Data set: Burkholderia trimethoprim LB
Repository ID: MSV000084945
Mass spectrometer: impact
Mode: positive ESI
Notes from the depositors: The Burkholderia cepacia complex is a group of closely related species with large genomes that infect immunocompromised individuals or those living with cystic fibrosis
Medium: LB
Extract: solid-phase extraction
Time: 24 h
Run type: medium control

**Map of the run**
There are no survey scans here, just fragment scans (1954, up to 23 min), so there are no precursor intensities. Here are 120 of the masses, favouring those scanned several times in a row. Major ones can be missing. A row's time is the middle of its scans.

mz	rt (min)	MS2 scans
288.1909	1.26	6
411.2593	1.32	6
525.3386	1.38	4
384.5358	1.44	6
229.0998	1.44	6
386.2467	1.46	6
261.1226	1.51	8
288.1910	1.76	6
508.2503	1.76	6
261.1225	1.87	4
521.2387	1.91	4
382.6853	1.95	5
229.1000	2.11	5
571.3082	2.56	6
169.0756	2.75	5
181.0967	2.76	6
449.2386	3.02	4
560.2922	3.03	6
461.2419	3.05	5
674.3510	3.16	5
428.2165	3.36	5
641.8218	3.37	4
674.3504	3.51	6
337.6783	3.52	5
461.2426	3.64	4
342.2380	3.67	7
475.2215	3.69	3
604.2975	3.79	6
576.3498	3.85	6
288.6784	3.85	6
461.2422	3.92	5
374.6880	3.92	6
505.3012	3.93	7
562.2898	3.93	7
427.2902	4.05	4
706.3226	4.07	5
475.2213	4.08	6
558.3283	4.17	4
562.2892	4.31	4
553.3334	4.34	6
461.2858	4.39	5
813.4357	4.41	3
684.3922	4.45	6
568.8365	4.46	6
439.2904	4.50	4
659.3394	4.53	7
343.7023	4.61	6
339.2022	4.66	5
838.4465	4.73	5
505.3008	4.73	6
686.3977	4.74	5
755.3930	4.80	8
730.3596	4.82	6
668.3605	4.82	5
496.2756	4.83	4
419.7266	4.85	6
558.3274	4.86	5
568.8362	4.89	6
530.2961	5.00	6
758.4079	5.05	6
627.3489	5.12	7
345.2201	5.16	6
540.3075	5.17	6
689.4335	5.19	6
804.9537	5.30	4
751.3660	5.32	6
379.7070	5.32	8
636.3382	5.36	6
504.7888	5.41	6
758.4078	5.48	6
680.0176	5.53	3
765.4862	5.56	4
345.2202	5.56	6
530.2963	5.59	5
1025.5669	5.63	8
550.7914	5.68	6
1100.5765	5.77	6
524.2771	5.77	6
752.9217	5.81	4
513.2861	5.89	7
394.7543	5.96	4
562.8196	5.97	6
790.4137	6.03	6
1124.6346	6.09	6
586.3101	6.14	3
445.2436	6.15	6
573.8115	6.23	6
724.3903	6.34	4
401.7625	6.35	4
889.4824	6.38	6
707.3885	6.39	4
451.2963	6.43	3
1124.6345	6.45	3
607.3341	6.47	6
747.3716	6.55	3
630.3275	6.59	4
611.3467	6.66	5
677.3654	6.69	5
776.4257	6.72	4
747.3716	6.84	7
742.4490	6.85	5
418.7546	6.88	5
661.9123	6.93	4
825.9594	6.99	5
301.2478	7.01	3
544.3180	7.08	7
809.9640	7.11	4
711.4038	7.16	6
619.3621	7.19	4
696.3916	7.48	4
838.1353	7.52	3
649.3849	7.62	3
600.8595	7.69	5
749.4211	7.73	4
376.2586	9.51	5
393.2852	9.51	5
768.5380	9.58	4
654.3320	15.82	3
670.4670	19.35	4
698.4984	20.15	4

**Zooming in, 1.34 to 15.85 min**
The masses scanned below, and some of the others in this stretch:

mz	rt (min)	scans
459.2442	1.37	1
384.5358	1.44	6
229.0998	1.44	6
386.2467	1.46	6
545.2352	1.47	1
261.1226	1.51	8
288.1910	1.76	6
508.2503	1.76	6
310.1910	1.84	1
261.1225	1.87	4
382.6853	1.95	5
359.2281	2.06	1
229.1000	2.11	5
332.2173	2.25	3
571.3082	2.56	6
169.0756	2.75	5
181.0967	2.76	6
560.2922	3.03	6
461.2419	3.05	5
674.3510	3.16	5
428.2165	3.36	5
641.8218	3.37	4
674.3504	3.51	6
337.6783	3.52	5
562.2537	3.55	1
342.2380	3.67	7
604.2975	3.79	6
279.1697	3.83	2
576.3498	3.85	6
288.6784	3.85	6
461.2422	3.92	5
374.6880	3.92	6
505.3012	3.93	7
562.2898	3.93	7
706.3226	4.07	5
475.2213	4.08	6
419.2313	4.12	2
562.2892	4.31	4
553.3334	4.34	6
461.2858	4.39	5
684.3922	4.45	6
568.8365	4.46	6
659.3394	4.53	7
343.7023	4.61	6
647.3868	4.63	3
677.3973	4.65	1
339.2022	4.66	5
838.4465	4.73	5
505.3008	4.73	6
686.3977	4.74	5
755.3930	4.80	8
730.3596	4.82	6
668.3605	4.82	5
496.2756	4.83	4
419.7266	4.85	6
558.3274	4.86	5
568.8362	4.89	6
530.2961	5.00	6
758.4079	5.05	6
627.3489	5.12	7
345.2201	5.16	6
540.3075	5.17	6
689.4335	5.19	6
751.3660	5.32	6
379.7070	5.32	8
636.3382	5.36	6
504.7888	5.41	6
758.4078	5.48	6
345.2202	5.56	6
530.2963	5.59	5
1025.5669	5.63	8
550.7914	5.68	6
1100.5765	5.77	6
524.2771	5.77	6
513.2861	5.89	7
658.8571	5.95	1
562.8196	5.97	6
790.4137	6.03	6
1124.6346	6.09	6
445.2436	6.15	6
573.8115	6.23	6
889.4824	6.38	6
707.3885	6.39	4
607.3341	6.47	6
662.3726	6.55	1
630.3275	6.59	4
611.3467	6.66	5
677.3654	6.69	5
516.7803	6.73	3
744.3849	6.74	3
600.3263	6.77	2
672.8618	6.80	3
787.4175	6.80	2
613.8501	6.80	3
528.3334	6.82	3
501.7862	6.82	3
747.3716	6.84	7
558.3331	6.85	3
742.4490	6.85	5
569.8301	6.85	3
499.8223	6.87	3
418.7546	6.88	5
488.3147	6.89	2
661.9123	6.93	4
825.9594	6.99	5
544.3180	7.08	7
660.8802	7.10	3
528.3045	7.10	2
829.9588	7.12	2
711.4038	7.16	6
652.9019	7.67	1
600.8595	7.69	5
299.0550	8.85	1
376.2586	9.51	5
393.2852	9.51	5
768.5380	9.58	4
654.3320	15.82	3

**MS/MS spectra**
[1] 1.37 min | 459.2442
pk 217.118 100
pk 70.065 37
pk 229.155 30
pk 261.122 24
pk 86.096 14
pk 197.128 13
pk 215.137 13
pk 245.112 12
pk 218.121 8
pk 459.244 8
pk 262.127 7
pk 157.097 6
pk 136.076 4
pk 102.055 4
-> Likely formula C20H34N4O8 ([M+H]+, ion C20H35N4O8+). (p = 0.94).
Possible structures for C20H34N4O8 [M+H]+ (probability): CCC(C)C(NC(=O)C(N)CCC(=O)O)C(=O)N1CCCC1C(=O)NC(C(=O)O)C(C)O (in silico) 9% | CC(C)CC(NC(=O)C(N)CCC(=O)O)C(=O)N1CCCC1C(=O)NC(C(=O)O)C(C)O (in silico) 6% | not listed 85%
Peak formulas, by exact mass: 70.065 C4H8N+ | 86.096 C5H12N+ | 102.055 C4H8NO2+ | 136.076 C8H10NO+ | 157.097 C7H13N2O2+ | 197.128 C10H17N2O2+ | 245.112 C10H17N2O5+ | 459.244 C20H35N4O8+ (precursor)

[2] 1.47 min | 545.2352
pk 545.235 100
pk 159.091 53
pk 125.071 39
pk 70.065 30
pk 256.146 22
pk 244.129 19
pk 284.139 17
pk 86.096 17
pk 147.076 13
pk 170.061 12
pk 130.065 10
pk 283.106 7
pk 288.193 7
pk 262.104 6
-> Likely formula C25H32N6O8 ([M+H]+, ion C25H33N6O8+). (p = 0.96).
Possible structures for C25H32N6O8 [M+H]+ (probability): NC(=O)CCC(NC(=O)C(CC(=O)O)NC(=O)C(Cc1c[nH]c2ccccc12)NC(=O)C1CCCN1)C(=O)O (in silico) 22% | not listed 78%
Peak formulas, by exact mass: 70.065 C4H8N+ | 86.096 C5H12N+ | 125.071 C6H9N2O+ | 130.065 C9H8N+ | 147.076 C5H11N2O3+ | 159.091 C10H11N2+ | 170.061 C11H8NO+ | 244.129 C10H18N3O4+ | 256.146 C17H20O2+• | 283.106 C16H15N2O3+ | 284.139 C16H18N3O2+ | 545.235 C25H33N6O8+ (precursor)

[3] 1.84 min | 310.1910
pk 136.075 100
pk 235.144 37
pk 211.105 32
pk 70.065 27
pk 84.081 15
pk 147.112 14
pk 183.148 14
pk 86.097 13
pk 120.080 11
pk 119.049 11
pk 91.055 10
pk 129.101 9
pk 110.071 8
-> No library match. No formula scored well. Low-mass fragments fit 147.112 C6H15N2O2+, 136.075 C8H10NO+, 91.055 C7H7+, 84.081 C5H10N+, 70.065 C4H8N+. Possible markers: 136.075 (tyrosine immonium), 70.065 (proline immonium).

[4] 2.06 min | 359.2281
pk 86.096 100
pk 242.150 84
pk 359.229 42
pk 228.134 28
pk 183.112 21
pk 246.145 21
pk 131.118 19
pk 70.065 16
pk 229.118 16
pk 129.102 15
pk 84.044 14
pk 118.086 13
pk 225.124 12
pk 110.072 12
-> Likely formula C16H30N4O5 ([M+H]+, ion C16H31N4O5+). (p = 0.97). Likely class: Carboxylic acids and derivatives.
Possible structures for C16H30N4O5 [M+H]+ (probability): Ile-Gln-Val, CCC(C)C(N)C(=O)NC(CCC(N)=O)C(=O)NC(C(=O)O)C(C)C 19% | Leu-Gln-Val, CC(C)CC(N)C(=O)NC(CCC(N)=O)C(=O)NC(C(=O)O)C(C)C 11% | not listed 70%
Peak formulas, by exact mass: 70.065 C4H8N+ | 84.044 C4H6NO+ | 86.096 C5H12N+ | 110.072 C5H8N3+ | 118.086 C5H12NO2+ | 129.102 C6H13N2O+ | 131.118 C6H15N2O+ | 183.112 C9H15N2O2+ | 225.124 C11H17N2O3+ | 228.134 C10H18N3O3+ | 229.118 C10H17N2O4+ | 359.229 C16H31N4O5+ (precursor)

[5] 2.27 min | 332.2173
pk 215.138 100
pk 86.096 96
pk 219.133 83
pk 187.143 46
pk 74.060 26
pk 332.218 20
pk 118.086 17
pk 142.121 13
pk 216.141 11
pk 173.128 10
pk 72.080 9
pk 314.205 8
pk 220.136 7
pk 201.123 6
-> Likely formula C15H29N3O5 ([M+H]+, ion C15H30N3O5+). (p = 0.97). Likely class: Polypeptides.
Possible structures for C15H29N3O5 [M+H]+ (probability): Ile-Thr-Val, CCC(C)C(N)C(=O)NC(C(=O)NC(C(=O)O)C(C)C)C(C)O 28% | Leu-Thr-Val, CC(C)CC(N)C(=O)NC(C(=O)NC(C(=O)O)C(C)C)C(C)O 18% | not listed 54%
Peak formulas, by exact mass: 72.080 C4H10N+ | 74.060 C3H8NO+ | 86.096 C5H12N+ | 118.086 C5H12NO2+ | 142.121 C8H16NO+ | 173.128 C8H17N2O2+ | 187.143 C9H19N2O2+ | 201.123 C9H17N2O3+ | 215.138 C10H19N2O3+ | 219.133 C9H19N2O4+ | 314.205 C15H28N3O4+ loss of H2O | 332.218 C15H30N3O5+ (precursor)

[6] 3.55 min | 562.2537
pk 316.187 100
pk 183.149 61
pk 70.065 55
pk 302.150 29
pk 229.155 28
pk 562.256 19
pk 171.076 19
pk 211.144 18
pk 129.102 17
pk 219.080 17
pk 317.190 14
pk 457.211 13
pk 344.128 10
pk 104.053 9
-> Likely formula C23H39N5O9S ([M+H]+, ion C23H40N5O9S+). (p = 0.91). Likely class: Polypeptides.
Peak formulas, by exact mass: 70.065 C4H8N+ | 104.053 C4H10NS+ | 129.102 C6H13N2O+ | 171.076 C7H11N2O3+ | 316.187 C14H26N3O5+ | 344.128 C14H22N3O5S+ | 457.211 C20H33N4O6S+ | 562.256 C23H40N5O9S+ (precursor)

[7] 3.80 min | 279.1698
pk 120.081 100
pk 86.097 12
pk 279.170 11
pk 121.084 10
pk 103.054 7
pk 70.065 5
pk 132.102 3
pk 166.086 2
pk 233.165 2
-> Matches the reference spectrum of H-Phe-Leu-OH. Formula C15H22N2O3, ion [M+H]+, structure CC(C)CC(NC(=O)C(N)Cc1ccccc1)C(=O)O. The spectrum does not separate it from Phenylalanylisoleucine (CCC(C)C(NC(=O)C(N)Cc1ccccc1)C(=O)O).
Peak formulas, by exact mass: 70.065 C4H8N+ | 86.097 C5H12N+ | 103.054 C8H7+ | 132.102 C6H14NO2+ | 233.165 C14H21N2O+ loss of CH2O2 | 279.170 C15H23N2O3+ (precursor)

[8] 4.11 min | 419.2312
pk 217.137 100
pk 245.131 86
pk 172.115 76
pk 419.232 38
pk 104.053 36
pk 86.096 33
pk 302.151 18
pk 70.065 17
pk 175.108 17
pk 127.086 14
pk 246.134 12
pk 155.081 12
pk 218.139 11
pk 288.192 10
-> Likely formula C18H34N4O5S ([M+H]+, ion C18H35N4O5S+). (p = 0.97). Likely class: Polypeptides.
Possible structures for C18H34N4O5S [M+H]+ (probability): CSCCC(N)C(=O)NC(CC(C)C)C(=O)NCC(=O)NC(C(=O)O)C(C)C (in silico) 7% | CCC(C)C(NC(=O)C(N)CCSC)C(=O)NCC(=O)NC(C(=O)O)C(C)C (in silico) 5% | not listed 88%
Peak formulas, by exact mass: 70.065 C4H8N+ | 86.096 C5H12N+ | 104.053 C4H10NS+ | 127.086 C6H11N2O+ | 155.081 C7H11N2O2+ | 172.115 C9H18NS+ | 175.108 C7H15N2O3+ | 245.131 C11H21N2O2S+ | 288.192 C13H26N3O4+ | 419.232 C18H35N4O5S+ (precursor)

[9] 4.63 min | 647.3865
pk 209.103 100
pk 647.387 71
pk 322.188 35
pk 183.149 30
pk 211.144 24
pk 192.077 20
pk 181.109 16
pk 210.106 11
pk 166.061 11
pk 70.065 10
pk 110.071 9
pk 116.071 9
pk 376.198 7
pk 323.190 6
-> Likely formula C31H50N8O7 ([M+H]+, ion C31H51N8O7+). (p = 0.95).
Peak formulas, by exact mass: 70.065 C4H8N+ | 110.071 C5H8N3+ | 116.071 C5H10NO2+ | 166.061 C7H8N3O2+ | 181.109 C8H13N4O+ | 192.077 C9H10N3O2+ | 209.103 C9H13N4O2+ | 322.188 C15H24N5O3+ | 376.198 C18H26N5O4+ | 647.387 C31H51N8O7+ (precursor)

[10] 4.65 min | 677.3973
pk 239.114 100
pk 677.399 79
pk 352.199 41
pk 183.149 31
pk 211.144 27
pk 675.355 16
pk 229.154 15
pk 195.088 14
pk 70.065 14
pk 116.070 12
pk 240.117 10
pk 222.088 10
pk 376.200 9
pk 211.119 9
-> Likely formula C32H52N8O8 ([M+H]+, ion C32H53N8O8+). (p = 0.98).
Peak formulas, by exact mass: 70.065 C4H8N+ | 116.070 C5H10NO2+ | 195.088 C8H11N4O2+ | 211.119 C9H15N4O2+ | 239.114 C10H15N4O3+ | 677.399 C32H53N8O8+ (precursor)

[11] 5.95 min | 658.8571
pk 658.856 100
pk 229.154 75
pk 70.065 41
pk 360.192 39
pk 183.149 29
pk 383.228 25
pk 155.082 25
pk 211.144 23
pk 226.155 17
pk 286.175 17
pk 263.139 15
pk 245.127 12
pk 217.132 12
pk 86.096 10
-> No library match. No formula scored well. Low-mass fragments fit 86.096 C5H12N+, 70.065 C4H8N+. Possible markers: 70.065 (proline immonium).

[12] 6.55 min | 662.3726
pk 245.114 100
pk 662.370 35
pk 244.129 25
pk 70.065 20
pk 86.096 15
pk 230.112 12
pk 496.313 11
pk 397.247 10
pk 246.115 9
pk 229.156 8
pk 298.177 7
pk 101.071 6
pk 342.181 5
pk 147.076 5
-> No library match. No formula scored well. Low-mass fragments fit 147.076 C5H11N2O3+, 101.071 C4H9N2O+, 86.096 C5H12N+, 70.065 C4H8N+. Possible markers: 70.065 (proline immonium).

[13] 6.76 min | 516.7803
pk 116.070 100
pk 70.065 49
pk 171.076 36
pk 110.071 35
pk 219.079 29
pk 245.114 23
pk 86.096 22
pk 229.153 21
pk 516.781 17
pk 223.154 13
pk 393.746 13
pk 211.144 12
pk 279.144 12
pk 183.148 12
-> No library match. No formula scored well. Low-mass fragments fit 171.076 C7H11N2O3+, 116.070 C5H10NO2+, 110.071 C5H8N3+, 86.096 C5H12N+, 70.065 C4H8N+. Possible markers: 110.071 (histidine immonium), 86.096 (leucine or isoleucine immonium), 70.065 (proline immonium).

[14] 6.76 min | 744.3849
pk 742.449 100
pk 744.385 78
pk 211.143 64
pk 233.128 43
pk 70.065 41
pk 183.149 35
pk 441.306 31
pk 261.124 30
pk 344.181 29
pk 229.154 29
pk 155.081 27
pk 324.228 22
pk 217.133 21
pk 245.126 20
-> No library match. No formula scored well. Low-mass fragments fit 155.081 C7H11N2O2+, 70.065 C4H8N+. Possible markers: 70.065 (proline immonium).

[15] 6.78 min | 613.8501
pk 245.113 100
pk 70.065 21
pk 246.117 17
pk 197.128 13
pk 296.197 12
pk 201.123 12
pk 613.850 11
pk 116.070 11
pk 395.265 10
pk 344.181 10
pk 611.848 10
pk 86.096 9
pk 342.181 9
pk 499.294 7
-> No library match. No formula scored well. Low-mass fragments fit 116.070 C5H10NO2+, 86.096 C5H12N+, 70.065 C4H8N+. Possible markers: 70.065 (proline immonium).

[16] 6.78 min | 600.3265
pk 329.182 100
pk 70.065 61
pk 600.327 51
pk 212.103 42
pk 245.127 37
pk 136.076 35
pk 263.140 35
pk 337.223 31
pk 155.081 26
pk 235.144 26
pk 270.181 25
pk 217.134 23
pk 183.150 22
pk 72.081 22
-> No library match. No formula scored well. Low-mass fragments fit 155.081 C7H11N2O2+, 136.076 C8H10NO+, 72.081 C4H10N+, 70.065 C4H8N+. Possible markers: 136.076 (tyrosine immonium), 70.065 (proline immonium).

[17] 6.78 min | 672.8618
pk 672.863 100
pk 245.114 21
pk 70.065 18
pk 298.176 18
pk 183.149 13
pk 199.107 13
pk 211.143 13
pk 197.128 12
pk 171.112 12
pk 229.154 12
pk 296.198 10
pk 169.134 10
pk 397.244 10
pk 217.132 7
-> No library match. No formula scored well. Low-mass fragments fit 171.112 C8H15N2O2+, 169.134 C9H17N2O+, 70.065 C4H8N+. Possible markers: 70.065 (proline immonium).

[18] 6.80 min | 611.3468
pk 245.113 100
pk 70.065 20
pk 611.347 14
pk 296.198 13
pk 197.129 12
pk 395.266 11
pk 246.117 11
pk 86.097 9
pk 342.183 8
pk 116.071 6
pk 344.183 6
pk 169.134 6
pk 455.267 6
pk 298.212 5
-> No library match. No formula scored well. Low-mass fragments fit 116.071 C5H10NO2+, 86.097 C5H12N+, 70.065 C4H8N+. Possible markers: 70.065 (proline immonium).

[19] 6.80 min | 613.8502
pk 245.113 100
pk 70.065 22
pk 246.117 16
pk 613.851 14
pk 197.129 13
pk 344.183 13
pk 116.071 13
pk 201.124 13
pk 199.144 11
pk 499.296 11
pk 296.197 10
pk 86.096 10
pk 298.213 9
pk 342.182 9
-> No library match. No formula scored well. Low-mass fragments fit 116.071 C5H10NO2+, 86.096 C5H12N+, 70.065 C4H8N+. Possible markers: 70.065 (proline immonium).

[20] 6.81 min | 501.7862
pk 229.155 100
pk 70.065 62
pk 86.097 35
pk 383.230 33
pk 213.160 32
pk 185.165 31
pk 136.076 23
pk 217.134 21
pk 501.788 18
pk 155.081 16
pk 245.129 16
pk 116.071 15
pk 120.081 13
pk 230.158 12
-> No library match. No formula scored well. Low-mass fragments fit 136.076 C8H10NO+, 116.071 C5H10NO2+, 70.065 C4H8N+. Possible markers: 136.076 (tyrosine immonium), 70.065 (proline immonium).

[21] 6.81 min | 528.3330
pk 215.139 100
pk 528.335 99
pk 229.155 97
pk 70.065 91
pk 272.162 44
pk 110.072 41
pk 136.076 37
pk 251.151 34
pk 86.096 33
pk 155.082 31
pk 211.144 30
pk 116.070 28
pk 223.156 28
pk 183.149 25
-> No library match. No formula scored well. Low-mass fragments fit 136.076 C8H10NO+, 116.070 C5H10NO2+, 86.096 C5H12N+, 70.065 C4H8N+. Possible markers: 136.076 (tyrosine immonium), 86.096 (leucine or isoleucine immonium), 70.065 (proline immonium).

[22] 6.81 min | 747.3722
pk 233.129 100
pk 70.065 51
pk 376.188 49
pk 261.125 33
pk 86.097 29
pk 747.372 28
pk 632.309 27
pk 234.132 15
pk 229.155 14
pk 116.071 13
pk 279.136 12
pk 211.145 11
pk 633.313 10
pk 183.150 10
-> Likely formula C39H50N6O9 ([M+H]+, ion C39H51N6O9+). (p = 0.98). Likely class: Polypeptides.
Possible structures for C39H50N6O9 [M+H]+ (probability): CC(C)CC(NC(=O)C(Cc1ccccc1)NC(=O)C1CCC(=O)N1)C(=O)N1CCCC1C(=O)NC(Cc1ccc(O)cc1)C(=O)N1CCCC1C(=O)O (in silico) 16% | not listed 84%
Peak formulas, by exact mass: 70.065 C4H8N+ | 86.097 C5H12N+ | 116.071 C5H10NO2+ | 261.125 C17H15N3+• | 747.372 C39H51N6O9+ (precursor)

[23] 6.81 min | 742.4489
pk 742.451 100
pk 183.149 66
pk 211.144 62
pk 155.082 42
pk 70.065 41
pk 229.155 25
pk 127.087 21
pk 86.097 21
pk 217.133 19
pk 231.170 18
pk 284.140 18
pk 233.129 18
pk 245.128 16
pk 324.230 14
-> Likely formula C38H59N7O8 ([M+H]+, ion C38H60N7O8+). (p = 0.80).
Possible structures for C38H59N7O8 [M+H]+ (probability): CCC(C)C(NC(=O)C(NC(=O)C1CCCN1C(=O)C(Cc1ccccc1)NC(=O)C1CCCN1C(=O)CN)C(C)CC)C(=O)NC(C(=O)O)C(C)C 27% | CCC(C)C(NC(=O)C1CCCN1C(=O)C(Cc1ccccc1)NC(=O)C1CCCN1C(=O)CN)C(=O)NC(CC(C)C)C(=O)NC(C(=O)O)C(C)C 10% | not listed 63%
Peak formulas, by exact mass: 70.065 C4H8N+ | 86.097 C5H12N+ | 127.087 C6H11N2O+ | 155.082 C7H11N2O2+ | 231.170 C11H23N2O3+ | 233.129 C13H17N2O2+ | 245.128 C14H17N2O2+ | 284.140 C18H20O3+• | 742.451 C38H60N7O8+ (precursor)

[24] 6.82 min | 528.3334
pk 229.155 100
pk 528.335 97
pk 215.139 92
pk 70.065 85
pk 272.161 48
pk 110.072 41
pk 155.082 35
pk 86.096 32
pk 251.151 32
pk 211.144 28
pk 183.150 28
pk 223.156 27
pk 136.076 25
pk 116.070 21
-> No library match. No formula scored well. Low-mass fragments fit 136.076 C8H10NO+, 116.070 C5H10NO2+, 86.096 C5H12N+, 70.065 C4H8N+. Possible markers: 136.076 (tyrosine immonium), 86.096 (leucine or isoleucine immonium), 70.065 (proline immonium).

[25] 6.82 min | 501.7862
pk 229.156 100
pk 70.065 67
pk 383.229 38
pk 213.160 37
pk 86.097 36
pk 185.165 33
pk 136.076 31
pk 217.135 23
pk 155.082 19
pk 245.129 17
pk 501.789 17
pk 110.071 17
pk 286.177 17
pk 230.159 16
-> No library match. No formula scored well. Low-mass fragments fit 136.076 C8H10NO+, 110.071 C5H8N3+, 86.097 C5H12N+, 70.065 C4H8N+. Possible markers: 136.076 (tyrosine immonium), 110.071 (histidine immonium), 86.097 (leucine or isoleucine immonium).

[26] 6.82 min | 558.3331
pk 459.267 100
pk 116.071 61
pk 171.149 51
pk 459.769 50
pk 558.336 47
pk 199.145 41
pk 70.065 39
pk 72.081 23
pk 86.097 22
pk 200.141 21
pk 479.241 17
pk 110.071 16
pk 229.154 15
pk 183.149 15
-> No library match. No formula scored well. Low-mass fragments fit 171.149 C9H19N2O+, 116.071 C5H10NO2+, 86.097 C5H12N+, 72.081 C4H10N+, 70.065 C4H8N+. Possible markers: 86.097 (leucine or isoleucine immonium), 70.065 (proline immonium).

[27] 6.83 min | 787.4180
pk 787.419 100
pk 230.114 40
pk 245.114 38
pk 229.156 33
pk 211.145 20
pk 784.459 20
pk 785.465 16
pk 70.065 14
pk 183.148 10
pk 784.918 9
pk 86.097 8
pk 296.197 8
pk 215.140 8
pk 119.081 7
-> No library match. No formula scored well. Low-mass fragments fit 119.081 C4H11N2O2+, 86.097 C5H12N+, 70.065 C4H8N+. Possible markers: 86.097 (leucine or isoleucine immonium), 70.065 (proline immonium).

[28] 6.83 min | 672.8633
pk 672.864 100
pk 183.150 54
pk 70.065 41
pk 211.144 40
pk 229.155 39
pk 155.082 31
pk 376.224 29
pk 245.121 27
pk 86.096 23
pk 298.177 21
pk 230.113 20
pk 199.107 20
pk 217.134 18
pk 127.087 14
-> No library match. No formula scored well. Low-mass fragments fit 86.096 C5H12N+, 70.065 C4H8N+. Possible markers: 86.096 (leucine or isoleucine immonium), 70.065 (proline immonium).

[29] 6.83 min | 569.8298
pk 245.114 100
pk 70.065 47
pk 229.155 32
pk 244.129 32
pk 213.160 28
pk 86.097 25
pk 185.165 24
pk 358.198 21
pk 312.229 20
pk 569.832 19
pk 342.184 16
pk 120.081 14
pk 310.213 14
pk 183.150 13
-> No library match. No formula scored well. Low-mass fragments fit 86.097 C5H12N+, 70.065 C4H8N+. Possible markers: 86.097 (leucine or isoleucine immonium), 70.065 (proline immonium).

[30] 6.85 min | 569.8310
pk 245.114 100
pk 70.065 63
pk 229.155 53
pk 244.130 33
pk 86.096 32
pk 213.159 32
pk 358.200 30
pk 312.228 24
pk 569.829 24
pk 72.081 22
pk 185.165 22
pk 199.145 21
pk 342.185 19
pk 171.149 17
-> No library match. No formula scored well. Low-mass fragments fit 171.149 C9H19N2O+, 86.096 C5H12N+, 72.081 C4H10N+, 70.065 C4H8N+. Possible markers: 86.096 (leucine or isoleucine immonium), 70.065 (proline immonium).

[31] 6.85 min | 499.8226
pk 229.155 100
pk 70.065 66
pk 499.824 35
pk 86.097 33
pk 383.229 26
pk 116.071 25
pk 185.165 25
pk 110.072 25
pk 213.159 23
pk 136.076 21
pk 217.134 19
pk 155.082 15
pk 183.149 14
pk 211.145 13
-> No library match. No formula scored well. Low-mass fragments fit 136.076 C8H10NO+, 116.071 C5H10NO2+, 86.097 C5H12N+, 70.065 C4H8N+. Possible markers: 136.076 (tyrosine immonium), 86.097 (leucine or isoleucine immonium), 70.065 (proline immonium).

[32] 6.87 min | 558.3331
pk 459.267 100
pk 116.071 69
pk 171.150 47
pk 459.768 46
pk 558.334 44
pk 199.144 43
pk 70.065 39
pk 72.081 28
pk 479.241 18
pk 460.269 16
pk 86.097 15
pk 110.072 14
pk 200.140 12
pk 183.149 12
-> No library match. No formula scored well. Low-mass fragments fit 116.071 C5H10NO2+, 86.097 C5H12N+, 72.081 C4H10N+, 70.065 C4H8N+. Possible markers: 70.065 (proline immonium).

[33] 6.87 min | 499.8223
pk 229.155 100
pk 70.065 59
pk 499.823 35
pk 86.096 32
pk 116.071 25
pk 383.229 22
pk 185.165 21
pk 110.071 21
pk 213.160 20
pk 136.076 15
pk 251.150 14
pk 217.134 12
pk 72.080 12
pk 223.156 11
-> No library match. No formula scored well. Low-mass fragments fit 136.076 C8H10NO+, 116.071 C5H10NO2+, 86.096 C5H12N+, 72.080 C4H10N+, 70.065 C4H8N+. Possible markers: 86.096 (leucine or isoleucine immonium), 70.065 (proline immonium).

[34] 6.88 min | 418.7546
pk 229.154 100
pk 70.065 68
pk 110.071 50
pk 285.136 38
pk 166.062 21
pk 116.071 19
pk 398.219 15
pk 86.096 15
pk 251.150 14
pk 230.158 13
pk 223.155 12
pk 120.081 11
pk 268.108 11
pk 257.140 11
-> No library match. No formula scored well. Low-mass fragments fit 116.071 C5H10NO2+, 86.096 C5H12N+, 70.065 C4H8N+. Possible markers: 70.065 (proline immonium).

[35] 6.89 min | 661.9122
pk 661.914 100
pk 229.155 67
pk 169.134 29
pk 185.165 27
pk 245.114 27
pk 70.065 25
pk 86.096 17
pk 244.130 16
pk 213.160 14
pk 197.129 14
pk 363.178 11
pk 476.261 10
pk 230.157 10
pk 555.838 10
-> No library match. No formula scored well. Low-mass fragments fit 169.134 C9H17N2O+, 86.096 C5H12N+, 70.065 C4H8N+. Possible markers: 86.096 (leucine or isoleucine immonium), 70.065 (proline immonium).

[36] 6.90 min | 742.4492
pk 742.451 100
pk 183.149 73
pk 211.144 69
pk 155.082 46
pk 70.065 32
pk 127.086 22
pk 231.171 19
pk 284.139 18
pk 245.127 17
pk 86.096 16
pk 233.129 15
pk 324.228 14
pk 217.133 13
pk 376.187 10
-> Likely formula C38H59N7O8 ([M+H]+, ion C38H60N7O8+). (p = 0.79).
Possible structures for C38H59N7O8 [M+H]+ (probability): CCC(C)C(NC(=O)C(NC(=O)C1CCCN1C(=O)C(Cc1ccccc1)NC(=O)C1CCCN1C(=O)CN)C(C)CC)C(=O)NC(C(=O)O)C(C)C 27% | CCC(C)C(NC(=O)C1CCCN1C(=O)C(Cc1ccccc1)NC(=O)C1CCCN1C(=O)CN)C(=O)NC(CC(C)C)C(=O)NC(C(=O)O)C(C)C 10% | not listed 63%
Peak formulas, by exact mass: 70.065 C4H8N+ | 86.096 C5H12N+ | 127.086 C6H11N2O+ | 155.082 C7H11N2O2+ | 233.129 C13H17N2O2+ | 245.127 C14H17N2O2+ | 284.139 C16H18N3O2+ | 324.228 C17H30N3O3+ | 742.451 C38H60N7O8+ (precursor)

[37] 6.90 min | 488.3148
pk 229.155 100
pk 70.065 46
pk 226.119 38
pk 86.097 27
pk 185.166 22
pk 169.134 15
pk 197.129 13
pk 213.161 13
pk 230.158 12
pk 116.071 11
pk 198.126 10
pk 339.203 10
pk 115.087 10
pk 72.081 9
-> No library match. No formula scored well. Low-mass fragments fit 169.134 C9H17N2O+, 116.071 C5H10NO2+, 115.087 C5H11N2O+, 86.097 C5H12N+, 72.081 C4H10N+, 70.065 C4H8N+. Possible markers: 86.097 (leucine or isoleucine immonium), 70.065 (proline immonium).

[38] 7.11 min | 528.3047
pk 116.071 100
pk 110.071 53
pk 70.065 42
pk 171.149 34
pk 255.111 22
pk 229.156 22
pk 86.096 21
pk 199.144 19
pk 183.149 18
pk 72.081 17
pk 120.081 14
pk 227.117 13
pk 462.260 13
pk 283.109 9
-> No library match. No formula scored well. Low-mass fragments fit 171.149 C9H19N2O+, 116.071 C5H10NO2+, 86.096 C5H12N+, 72.081 C4H10N+, 70.065 C4H8N+. Possible markers: 86.096 (leucine or isoleucine immonium), 70.065 (proline immonium).

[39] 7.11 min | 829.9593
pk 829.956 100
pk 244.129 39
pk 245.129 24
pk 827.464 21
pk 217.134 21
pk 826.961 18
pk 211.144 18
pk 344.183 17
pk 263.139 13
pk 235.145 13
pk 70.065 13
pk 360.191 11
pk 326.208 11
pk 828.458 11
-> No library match. No formula scored well. Low-mass fragments fit 70.065 C4H8N+. Possible markers: 70.065 (proline immonium).

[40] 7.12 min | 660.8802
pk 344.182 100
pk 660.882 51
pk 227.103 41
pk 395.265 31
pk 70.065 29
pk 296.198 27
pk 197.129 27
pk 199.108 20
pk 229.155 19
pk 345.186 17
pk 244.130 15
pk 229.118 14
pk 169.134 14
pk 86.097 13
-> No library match. No formula scored well. Low-mass fragments fit 169.134 C9H17N2O+, 86.097 C5H12N+, 70.065 C4H8N+. Possible markers: 70.065 (proline immonium).

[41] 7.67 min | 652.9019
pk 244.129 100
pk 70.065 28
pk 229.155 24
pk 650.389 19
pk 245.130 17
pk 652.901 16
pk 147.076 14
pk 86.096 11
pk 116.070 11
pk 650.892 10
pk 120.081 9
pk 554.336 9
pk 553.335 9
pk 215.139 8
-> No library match. No formula scored well. Low-mass fragments fit 147.076 C5H11N2O3+, 116.070 C5H10NO2+, 86.096 C5H12N+, 70.065 C4H8N+. Possible markers: 70.065 (proline immonium).

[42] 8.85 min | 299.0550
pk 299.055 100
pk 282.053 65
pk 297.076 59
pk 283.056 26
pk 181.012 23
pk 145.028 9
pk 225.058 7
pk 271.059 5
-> Likely formula C16H10O6 ([M+H]+, ion C16H11O6+). (p = 0.99).
Possible structures for C16H10O6 [M+H]+ (probability): Irisone B, O=c1c(-c2ccccc2O)coc2cc3c(c(O)c12)OCO3 27% | Irilone, O=c1c(-c2ccc(O)cc2)coc2cc3c(c(O)c12)OCO3 10% | O=c1cc(-c2ccccc2O)oc2cc3c(c(O)c12)OCO3 (in silico) 6% | not listed 57%
Peak formulas, by exact mass: 145.028 C9H5O2+ | 181.012 C8H5O5+ | 271.059 C15H11O5+ loss of CO | 282.053 C16H10O5+• | 299.055 C16H11O6+ (precursor)

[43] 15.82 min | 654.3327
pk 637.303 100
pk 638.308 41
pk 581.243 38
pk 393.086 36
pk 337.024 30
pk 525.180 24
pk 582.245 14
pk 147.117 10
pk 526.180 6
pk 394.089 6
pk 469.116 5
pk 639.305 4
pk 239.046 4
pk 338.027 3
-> Best formula C30H54N3O7PS as [M+Na]+; not identified further.
Peak formulas, by exact mass: 147.117 C11H15+ | 469.116 C18H27N2NaO7PS+ | 525.180 C22H35N2NaO7PS+ | 581.243 C26H43N2NaO7PS+ loss of C4H11N | 637.303 C30H51N2NaO7PS+ loss of NH3

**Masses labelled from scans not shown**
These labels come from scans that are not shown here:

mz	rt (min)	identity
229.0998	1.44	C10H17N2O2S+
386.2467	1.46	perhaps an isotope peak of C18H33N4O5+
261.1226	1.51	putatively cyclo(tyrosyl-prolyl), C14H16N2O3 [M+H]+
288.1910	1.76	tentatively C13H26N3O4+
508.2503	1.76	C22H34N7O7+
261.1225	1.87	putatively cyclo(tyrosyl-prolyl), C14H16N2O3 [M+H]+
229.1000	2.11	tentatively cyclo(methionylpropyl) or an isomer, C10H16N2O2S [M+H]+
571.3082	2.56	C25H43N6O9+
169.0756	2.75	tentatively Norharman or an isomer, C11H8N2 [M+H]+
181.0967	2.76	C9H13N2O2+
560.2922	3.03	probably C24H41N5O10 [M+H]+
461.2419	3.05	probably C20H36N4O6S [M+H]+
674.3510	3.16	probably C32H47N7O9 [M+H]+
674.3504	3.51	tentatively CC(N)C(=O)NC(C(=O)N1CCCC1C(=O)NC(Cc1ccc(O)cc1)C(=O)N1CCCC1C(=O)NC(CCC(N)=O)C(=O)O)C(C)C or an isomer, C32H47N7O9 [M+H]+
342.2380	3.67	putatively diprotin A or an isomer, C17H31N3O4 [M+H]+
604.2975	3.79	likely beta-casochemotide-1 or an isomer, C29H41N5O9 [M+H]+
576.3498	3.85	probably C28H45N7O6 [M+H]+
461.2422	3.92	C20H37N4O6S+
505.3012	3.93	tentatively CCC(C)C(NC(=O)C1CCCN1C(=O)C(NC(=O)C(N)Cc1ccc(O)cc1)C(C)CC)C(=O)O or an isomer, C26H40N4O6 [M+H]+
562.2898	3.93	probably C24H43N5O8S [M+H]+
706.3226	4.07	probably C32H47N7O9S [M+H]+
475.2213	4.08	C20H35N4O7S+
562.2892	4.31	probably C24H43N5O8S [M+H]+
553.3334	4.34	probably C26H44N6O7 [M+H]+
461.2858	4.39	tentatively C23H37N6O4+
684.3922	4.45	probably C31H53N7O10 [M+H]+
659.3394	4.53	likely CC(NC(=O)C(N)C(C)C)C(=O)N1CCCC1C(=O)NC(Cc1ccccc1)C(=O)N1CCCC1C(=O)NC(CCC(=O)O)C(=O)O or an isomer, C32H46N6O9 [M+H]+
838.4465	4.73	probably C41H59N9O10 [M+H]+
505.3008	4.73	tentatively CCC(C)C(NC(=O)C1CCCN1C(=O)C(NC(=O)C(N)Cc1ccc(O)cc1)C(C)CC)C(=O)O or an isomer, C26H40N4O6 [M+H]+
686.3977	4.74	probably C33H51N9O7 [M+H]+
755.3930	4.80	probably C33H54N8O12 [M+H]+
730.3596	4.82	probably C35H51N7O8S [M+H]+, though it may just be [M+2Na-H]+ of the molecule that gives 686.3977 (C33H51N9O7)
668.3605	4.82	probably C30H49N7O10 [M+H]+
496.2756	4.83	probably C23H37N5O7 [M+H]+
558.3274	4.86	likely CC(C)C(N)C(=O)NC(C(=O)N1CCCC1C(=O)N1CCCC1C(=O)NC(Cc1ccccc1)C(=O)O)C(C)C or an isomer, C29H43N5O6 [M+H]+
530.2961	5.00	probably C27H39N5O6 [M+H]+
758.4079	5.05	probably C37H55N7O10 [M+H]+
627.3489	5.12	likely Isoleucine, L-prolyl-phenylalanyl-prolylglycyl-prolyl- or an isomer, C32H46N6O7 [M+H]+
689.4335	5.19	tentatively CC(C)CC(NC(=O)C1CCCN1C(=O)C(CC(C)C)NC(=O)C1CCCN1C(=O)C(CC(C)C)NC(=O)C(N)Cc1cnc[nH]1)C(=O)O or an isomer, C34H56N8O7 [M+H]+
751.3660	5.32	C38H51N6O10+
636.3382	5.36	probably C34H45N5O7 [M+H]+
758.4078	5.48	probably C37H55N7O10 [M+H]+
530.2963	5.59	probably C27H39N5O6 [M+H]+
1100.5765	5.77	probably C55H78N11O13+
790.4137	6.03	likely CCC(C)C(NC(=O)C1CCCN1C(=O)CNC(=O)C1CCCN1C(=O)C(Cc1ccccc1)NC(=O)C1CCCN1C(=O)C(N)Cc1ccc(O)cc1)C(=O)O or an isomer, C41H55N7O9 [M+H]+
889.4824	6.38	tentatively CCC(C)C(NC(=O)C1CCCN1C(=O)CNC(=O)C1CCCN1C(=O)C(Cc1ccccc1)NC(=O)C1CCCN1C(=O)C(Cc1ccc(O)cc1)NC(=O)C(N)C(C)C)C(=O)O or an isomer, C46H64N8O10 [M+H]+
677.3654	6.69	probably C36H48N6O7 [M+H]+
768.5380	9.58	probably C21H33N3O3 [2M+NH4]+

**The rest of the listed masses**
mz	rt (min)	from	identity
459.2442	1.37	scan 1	probably C20H34N4O8 [M+H]+
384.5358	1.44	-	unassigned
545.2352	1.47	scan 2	probably C25H32N6O8 [M+H]+
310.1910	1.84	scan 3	unassigned
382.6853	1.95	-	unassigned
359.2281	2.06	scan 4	probably C16H30N4O5 [M+H]+
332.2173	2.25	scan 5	probably C15H29N3O5 [M+H]+
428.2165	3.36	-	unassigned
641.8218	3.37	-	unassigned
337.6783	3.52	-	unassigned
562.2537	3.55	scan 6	probably C23H39N5O9S [M+H]+
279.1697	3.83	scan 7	putatively H-Phe-Leu-OH or an isomer, C15H22N2O3 [M+H]+
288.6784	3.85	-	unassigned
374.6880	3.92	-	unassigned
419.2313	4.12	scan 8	probably C18H34N4O5S [M+H]+
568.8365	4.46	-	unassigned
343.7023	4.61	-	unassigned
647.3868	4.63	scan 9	probably C31H50N8O7 [M+H]+
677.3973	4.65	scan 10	probably C32H52N8O8 [M+H]+
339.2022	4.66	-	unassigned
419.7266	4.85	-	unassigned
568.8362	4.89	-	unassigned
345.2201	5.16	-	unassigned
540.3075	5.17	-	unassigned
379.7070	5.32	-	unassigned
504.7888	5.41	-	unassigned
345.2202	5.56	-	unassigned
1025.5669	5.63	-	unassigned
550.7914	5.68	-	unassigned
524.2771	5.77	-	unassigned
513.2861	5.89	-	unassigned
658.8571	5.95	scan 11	unassigned
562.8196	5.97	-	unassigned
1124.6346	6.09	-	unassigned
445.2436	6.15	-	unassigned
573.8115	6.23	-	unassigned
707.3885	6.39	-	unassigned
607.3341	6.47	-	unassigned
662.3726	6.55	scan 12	unassigned
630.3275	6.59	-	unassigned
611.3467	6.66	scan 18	unassigned
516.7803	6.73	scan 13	unassigned
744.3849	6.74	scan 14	unassigned
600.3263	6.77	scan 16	unassigned
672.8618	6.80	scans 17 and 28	unassigned
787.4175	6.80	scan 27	unassigned
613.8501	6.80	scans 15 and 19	unassigned
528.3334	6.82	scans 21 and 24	unassigned
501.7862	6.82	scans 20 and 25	unassigned
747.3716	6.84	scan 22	probably C39H50N6O9 [M+H]+
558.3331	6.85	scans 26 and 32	unassigned
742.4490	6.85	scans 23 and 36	probably C38H59N7O8 [M+H]+
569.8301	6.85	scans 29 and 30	unassigned
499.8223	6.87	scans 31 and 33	unassigned
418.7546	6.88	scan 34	unassigned
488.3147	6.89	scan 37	unassigned
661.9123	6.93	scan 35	unassigned
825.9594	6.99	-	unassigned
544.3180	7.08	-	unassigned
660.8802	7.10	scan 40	unassigned
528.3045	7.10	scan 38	unassigned
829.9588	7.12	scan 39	unassigned
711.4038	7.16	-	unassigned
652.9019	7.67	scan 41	unassigned
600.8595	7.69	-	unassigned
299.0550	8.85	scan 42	probably C16H10O6 [M+H]+
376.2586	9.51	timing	probably [M+H]+ of the molecule that gives 768.5380 (C21H33N3O3)
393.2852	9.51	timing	probably [M+NH4]+ of the molecule that gives 768.5380 (C21H33N3O3)
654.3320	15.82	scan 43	probably C30H54N3O7PS [M+Na]+

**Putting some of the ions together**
- At 9.58 min, 3 masses probably come from one molecule, C21H33N3O3: 768.5380 [2M+NH4]+, 376.2586 [M+H]+ and 393.2852 [M+NH4]+.